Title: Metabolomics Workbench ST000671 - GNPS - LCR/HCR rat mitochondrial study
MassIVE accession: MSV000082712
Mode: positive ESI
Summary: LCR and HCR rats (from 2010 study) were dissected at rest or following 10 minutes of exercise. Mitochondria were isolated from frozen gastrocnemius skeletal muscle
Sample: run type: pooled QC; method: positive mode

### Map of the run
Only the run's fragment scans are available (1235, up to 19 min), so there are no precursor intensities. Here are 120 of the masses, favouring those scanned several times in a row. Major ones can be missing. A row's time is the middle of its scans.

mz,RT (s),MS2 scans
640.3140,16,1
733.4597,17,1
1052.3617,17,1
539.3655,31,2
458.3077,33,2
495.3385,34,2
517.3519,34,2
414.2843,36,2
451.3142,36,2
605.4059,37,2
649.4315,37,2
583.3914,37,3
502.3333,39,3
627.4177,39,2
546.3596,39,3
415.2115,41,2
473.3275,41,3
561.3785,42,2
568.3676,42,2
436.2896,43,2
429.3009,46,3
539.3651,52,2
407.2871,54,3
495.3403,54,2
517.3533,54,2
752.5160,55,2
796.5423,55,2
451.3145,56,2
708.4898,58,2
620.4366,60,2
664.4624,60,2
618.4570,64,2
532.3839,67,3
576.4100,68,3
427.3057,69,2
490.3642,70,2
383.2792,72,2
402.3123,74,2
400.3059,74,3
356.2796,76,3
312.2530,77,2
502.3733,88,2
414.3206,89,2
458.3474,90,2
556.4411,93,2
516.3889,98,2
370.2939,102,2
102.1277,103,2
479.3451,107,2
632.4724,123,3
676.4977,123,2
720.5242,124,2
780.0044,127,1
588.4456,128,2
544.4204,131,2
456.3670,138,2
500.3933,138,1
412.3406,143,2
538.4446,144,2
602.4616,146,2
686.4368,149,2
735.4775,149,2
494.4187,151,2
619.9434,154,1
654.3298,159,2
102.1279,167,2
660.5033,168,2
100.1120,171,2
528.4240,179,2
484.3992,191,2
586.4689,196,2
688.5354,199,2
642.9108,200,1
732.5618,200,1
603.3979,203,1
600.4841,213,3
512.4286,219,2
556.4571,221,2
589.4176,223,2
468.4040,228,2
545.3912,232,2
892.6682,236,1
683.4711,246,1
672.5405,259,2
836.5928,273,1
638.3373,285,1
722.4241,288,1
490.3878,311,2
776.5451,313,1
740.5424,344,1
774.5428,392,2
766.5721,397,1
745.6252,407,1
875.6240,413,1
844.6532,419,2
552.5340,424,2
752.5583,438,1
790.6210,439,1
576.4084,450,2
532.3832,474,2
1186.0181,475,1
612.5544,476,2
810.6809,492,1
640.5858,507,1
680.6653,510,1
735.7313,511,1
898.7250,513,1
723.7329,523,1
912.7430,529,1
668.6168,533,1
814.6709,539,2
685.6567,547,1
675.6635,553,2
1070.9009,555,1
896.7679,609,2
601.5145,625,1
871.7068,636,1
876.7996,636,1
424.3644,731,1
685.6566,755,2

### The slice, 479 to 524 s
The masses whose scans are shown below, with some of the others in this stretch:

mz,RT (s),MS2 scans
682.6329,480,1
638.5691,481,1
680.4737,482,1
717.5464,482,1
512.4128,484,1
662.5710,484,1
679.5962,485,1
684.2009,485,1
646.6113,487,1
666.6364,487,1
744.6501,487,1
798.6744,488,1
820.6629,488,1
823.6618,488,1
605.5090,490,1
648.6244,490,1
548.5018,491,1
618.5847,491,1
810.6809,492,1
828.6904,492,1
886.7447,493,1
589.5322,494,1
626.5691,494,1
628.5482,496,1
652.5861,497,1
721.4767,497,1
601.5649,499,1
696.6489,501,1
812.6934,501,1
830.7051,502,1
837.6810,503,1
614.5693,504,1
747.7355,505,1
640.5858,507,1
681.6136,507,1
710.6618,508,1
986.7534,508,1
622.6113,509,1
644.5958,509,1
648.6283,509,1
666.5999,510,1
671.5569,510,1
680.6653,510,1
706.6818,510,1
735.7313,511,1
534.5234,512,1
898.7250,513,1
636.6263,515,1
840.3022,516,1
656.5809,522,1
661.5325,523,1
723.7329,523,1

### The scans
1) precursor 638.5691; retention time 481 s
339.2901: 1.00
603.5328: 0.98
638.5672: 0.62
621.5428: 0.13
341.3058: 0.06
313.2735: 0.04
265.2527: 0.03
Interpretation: Level 3: DG 18:1_18:1 | C39H72O5 | [M+NH4]+.
Peak formulas, by exact mass: 313.2735 C19H37O3+; 339.2901 C21H39O3+; 341.3058 C21H41O3+; 603.5328 C39H71O4+ (H2O + NH3 lost); 621.5428 C39H73O5+ (NH3 lost); 638.5672 C39H76NO5+ precursor

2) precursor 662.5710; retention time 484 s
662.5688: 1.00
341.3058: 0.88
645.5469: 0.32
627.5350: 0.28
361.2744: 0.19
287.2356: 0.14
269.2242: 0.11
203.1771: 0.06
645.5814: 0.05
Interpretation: The fragments point to diacylglycerol: DG 18:0_20:4, C41H72O5, [M+NH4]+.
Peak formulas, by exact mass: 287.2356 C20H31O+; 341.3058 C21H41O3+; 361.2744 C23H37O3+; 627.5350 C41H71O4+ (H2O + NH3 lost); 645.5469 C41H73O5+ (NH3 lost); 662.5688 C41H76NO5+ precursor

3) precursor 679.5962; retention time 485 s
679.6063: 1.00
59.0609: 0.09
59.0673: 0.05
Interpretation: Ion formula C41H79N2O5+; adduct and structure open. This ion alone may not settle the call. Confidence 0.93.
Peak formulas, by exact mass: 59.0609 C2H7N2+; 679.6063 C41H79N2O5+ precursor

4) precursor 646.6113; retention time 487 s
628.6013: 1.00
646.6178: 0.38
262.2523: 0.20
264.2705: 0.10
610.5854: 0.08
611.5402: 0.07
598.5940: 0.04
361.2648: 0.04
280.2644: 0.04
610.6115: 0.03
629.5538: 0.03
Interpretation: C42H80NO3+; most likely C42H79NO3 as [M+H]+. No structure assigned. Confidence 0.98.
Peak formulas, by exact mass: 262.2523 C18H32N+; 598.5940 C41H76NO+ (CH4O2 lost); 628.6013 C42H78NO2+ (H2O lost); 646.6178 C42H80NO3+ precursor

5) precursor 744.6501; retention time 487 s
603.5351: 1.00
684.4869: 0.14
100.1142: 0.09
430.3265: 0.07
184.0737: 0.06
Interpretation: Tentative formulas, best first: C47H86NO5+ 0.24.

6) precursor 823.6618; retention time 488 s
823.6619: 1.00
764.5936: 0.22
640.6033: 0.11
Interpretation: [M+Na]+ of SM 41:1;O2, C46H93N2O6P. Confidence 0.95.
Peak formulas, by exact mass: 764.5936 C43H84NNaO6P+ (C3H9N lost); 823.6619 C46H93N2NaO6P+ precursor

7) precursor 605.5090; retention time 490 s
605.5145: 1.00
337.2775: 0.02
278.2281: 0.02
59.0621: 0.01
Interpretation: Ion formula C36H70NaO5+; adduct and structure open. This ion alone may not settle the call.

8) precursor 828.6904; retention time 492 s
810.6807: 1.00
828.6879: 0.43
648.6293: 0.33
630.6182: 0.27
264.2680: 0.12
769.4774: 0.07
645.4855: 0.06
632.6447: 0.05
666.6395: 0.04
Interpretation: C48H94NO9+; most likely C48H93NO9 as [M+H]+. No structure assigned. Confidence 0.98.
Peak formulas, by exact mass: 264.2680 C18H34N+; 630.6182 C42H80NO2+ (C6H14O7 lost); 648.6293 C42H82NO3+ (C6H12O6 lost); 810.6807 C48H92NO8+ (H2O lost); 828.6879 C48H94NO9+ precursor

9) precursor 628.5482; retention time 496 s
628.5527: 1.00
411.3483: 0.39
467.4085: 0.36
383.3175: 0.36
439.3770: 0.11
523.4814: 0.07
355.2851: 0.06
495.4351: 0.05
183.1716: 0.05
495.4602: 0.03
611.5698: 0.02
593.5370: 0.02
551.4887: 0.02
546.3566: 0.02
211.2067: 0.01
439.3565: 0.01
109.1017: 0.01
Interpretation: Lipid: TG 34:0 (C37H70O6, [M+NH4]+).
Peak formulas, by exact mass: 355.2851 C21H39O4+; 383.3175 C23H43O4+; 411.3483 C25H47O4+; 439.3770 C27H51O4+ (C10H23NO2 lost); 467.4085 C29H55O4+ (C8H19NO2 lost); 628.5527 C37H74NO6+ precursor

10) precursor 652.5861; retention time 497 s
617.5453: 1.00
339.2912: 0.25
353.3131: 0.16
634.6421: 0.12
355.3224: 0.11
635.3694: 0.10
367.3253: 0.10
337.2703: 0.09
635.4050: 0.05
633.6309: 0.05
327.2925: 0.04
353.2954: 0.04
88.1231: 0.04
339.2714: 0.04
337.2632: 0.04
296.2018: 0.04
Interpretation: Ion formula C40H78NO5+; adduct and structure open. This scan alone may not settle the call.

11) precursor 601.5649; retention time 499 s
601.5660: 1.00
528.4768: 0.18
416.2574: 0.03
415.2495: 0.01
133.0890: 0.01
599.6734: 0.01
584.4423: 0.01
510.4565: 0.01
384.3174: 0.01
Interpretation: Tentative formulas, best first: C39H73N2O2+ 0.22.

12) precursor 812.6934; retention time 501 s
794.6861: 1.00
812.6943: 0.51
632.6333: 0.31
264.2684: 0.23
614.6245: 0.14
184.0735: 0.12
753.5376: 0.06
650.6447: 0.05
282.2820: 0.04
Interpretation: C48H94NO8+; most likely C48H93NO8 as [M+H]+. No structure assigned. Confidence 0.99.
Peak formulas, by exact mass: 264.2684 C18H34N+; 614.6245 C42H80NO+ (C6H14O7 lost); 632.6333 C42H82NO2+ (C6H12O6 lost); 650.6447 C42H84NO3+ (C6H10O5 lost); 794.6861 C48H92NO7+ (H2O lost); 812.6943 C48H94NO8+ precursor

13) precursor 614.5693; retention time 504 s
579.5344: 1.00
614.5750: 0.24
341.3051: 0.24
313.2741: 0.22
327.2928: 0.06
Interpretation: Lipid: DG 16:0_18:0 (C37H72O5, [M+NH4]+). The spectrum gives chain length, not branching or attachment site.
Peak formulas, by exact mass: 313.2741 C19H37O3+; 341.3051 C21H41O3+; 579.5344 C37H71O4+ (H2O + NH3 lost); 614.5750 C37H76NO5+ precursor

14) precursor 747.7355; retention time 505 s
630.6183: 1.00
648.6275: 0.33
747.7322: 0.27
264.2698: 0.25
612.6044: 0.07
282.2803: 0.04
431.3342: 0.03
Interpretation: Tentatively the lipid Cer 48:3;O2 (C48H91NO3, [M+NH4]+). Confidence 0.64.
Peak formulas, by exact mass: 264.2698 C18H34N+; 282.2803 C18H36NO+; 630.6183 C42H80NO2+ (C6H15NO lost); 648.6275 C42H82NO3+ (C6H13N lost); 747.7322 C48H95N2O3+ precursor

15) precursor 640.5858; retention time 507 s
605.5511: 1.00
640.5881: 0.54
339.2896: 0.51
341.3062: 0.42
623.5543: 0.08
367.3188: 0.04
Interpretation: diacylglycerol; DG 18:0_18:1; C39H74O5; [M+NH4]+.
Peak formulas, by exact mass: 339.2896 C21H39O3+; 341.3062 C21H41O3+; 605.5511 C39H73O4+ (H2O + NH3 lost); 640.5881 C39H78NO5+ precursor

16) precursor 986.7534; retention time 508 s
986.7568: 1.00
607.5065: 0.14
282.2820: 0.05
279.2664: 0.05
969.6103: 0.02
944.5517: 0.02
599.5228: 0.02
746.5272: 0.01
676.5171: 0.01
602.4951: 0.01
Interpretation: Ion formula probably C57H106NNaO8P+. Confidence 0.59.
Peak formulas, by exact mass: 279.2664 C17H36NaO+; 986.7568 C57H106NNaO8P+ precursor
Candidates for C57H106NO8P [M+Na]+, with the chance of each: 0.11 CCCCCCC=CC=CCCCCCCCC(=O)OC(COC=CCCCCCCC=CCCCCCCCC)COP(=O)(O)OCCNC(=O)CCCCCCCCCCCCCCC; 0.04 CCCCCCC=CC=CCCCCCCCC(=O)OC(COC=CCCCCCCCCC=CCCCCCC)COP(=O)(O)OCCNC(=O)CCCCCCCCCCCCCCC; 0.04 CCCCC=CCCCCCCCCCCC=COCC(COP(=O)(O)OCCNC(=O)CCCCCCCCCCCCCCC)OC(=O)CCCCCCCC=CC=CCCCCCC; 0.81 something else

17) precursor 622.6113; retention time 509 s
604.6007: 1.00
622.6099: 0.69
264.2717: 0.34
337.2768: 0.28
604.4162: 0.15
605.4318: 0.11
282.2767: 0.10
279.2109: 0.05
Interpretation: C40H80NO3+; most likely C40H79NO3 as [M+H]+. No structure assigned. Confidence 0.95.
Peak formulas, by exact mass: 604.6007 C40H78NO2+ (H2O lost); 622.6099 C40H80NO3+ precursor

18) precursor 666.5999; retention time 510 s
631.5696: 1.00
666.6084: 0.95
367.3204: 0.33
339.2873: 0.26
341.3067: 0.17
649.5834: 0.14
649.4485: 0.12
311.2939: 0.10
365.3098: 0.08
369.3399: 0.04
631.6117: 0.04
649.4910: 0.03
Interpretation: [M+NH4]+ of DG 38:2, C41H76O5 (rule-based lipid annotation).
Peak formulas, by exact mass: 311.2939 C20H39O2+; 341.3067 C21H41O3+; 367.3204 C23H43O3+; 631.5696 C41H75O4+ (H2O + NH3 lost); 666.6084 C41H80NO5+ precursor

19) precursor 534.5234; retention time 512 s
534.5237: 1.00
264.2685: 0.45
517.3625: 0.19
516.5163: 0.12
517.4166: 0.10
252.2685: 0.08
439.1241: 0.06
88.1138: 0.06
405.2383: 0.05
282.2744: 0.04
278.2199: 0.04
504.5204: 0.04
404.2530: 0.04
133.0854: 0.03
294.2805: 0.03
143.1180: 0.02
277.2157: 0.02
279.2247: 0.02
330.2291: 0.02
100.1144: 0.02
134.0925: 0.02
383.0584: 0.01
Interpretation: Lipid: Cer 18:1;O2/17:0 (C35H69NO3, [M+H-H2O]+).
Peak formulas, by exact mass: 252.2685 C17H34N+; 264.2685 C18H34N+; 277.2157 C18H29O2+; 294.2805 C19H36NO+; 516.5163 C35H66NO+ (H2O lost); 534.5237 C35H68NO2+ precursor

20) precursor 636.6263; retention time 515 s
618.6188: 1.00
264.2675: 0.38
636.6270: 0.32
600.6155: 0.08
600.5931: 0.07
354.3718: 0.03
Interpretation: Tentatively the lipid Cer 41:1;O2 (C41H81NO3, [M+H]+). Confidence 0.54.
Peak formulas, by exact mass: 264.2675 C18H34N+; 618.6188 C41H80NO2+ (H2O lost); 636.6270 C41H82NO3+ precursor

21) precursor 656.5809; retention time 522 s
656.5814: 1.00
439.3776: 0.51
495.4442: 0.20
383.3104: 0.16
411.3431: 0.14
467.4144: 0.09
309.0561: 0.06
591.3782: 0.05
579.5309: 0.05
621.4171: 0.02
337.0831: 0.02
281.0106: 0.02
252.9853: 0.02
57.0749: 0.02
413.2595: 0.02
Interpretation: Level 3: TG 36:0 | C39H74O6 | [M+NH4]+.
Peak formulas, by exact mass: 439.3776 C27H51O4+; 656.5814 C39H78NO6+ precursor

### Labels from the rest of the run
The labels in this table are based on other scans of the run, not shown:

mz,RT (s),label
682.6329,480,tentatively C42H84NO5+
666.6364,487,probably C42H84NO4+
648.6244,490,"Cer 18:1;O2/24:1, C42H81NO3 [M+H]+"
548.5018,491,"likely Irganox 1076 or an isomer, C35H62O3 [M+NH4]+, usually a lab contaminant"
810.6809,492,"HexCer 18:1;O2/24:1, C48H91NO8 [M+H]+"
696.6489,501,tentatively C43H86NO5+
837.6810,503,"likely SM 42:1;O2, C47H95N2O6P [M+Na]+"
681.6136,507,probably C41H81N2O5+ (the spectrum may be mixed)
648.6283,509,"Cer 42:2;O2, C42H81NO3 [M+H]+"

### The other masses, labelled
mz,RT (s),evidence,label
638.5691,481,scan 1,"DG 18:1_18:1, C39H72O5 [M+NH4]+"
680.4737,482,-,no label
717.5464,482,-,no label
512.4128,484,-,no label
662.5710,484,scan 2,"DG 18:0_20:4, C41H72O5 [M+NH4]+"
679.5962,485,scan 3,probably C41H79N2O5+
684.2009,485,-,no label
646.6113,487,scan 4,probably C42H79NO3 [M+H]+
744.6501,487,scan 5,no label
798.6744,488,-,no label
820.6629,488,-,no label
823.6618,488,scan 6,"SM 41:1;O2, C46H93N2O6P [M+Na]+"
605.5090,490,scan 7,probably C36H70NaO5+
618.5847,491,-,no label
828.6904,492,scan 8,probably C48H93NO9 [M+H]+
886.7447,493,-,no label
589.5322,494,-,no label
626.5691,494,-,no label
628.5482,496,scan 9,"TG 34:0, C37H70O6 [M+NH4]+"
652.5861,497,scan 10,probably C40H78NO5+
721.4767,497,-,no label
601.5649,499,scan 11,no label
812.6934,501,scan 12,probably C48H93NO8 [M+H]+
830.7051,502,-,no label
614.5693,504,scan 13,"DG 16:0_18:0, C37H72O5 [M+NH4]+"
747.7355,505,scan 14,"tentatively Cer 48:3;O2, C48H91NO3 [M+NH4]+"
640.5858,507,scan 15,"DG 18:0_18:1, C39H74O5 [M+NH4]+"
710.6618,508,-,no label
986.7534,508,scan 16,tentatively C57H106NNaO8P+
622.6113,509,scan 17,probably C40H79NO3 [M+H]+
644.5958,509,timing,probably [M+Na]+ of the molecule that gives 622.6113 (C40H79NO3)
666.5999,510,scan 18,"DG 38:2, C41H76O5 [M+NH4]+"
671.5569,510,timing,probably [M+Na]+ of the molecule that gives 666.5999 (DG 38:2)
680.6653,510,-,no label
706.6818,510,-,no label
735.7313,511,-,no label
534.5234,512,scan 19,"Cer 18:1;O2/17:0, C35H69NO3 [M+H-H2O]+"
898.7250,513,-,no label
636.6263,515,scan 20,"tentatively Cer 41:1;O2, C41H81NO3 [M+H]+"
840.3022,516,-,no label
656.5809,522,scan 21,"TG 36:0, C39H74O6 [M+NH4]+"
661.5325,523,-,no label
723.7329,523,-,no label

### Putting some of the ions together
- At 509 s, 2 masses probably come from one molecule, C40H79NO3: 622.6113 [M+H]+ and 644.5958 [M+Na]+.
- At 510 s, 2 masses probably come from one molecule, DG 38:2 (C41H76O5): 666.5999 [M+NH4]+ and 671.5569 [M+Na]+.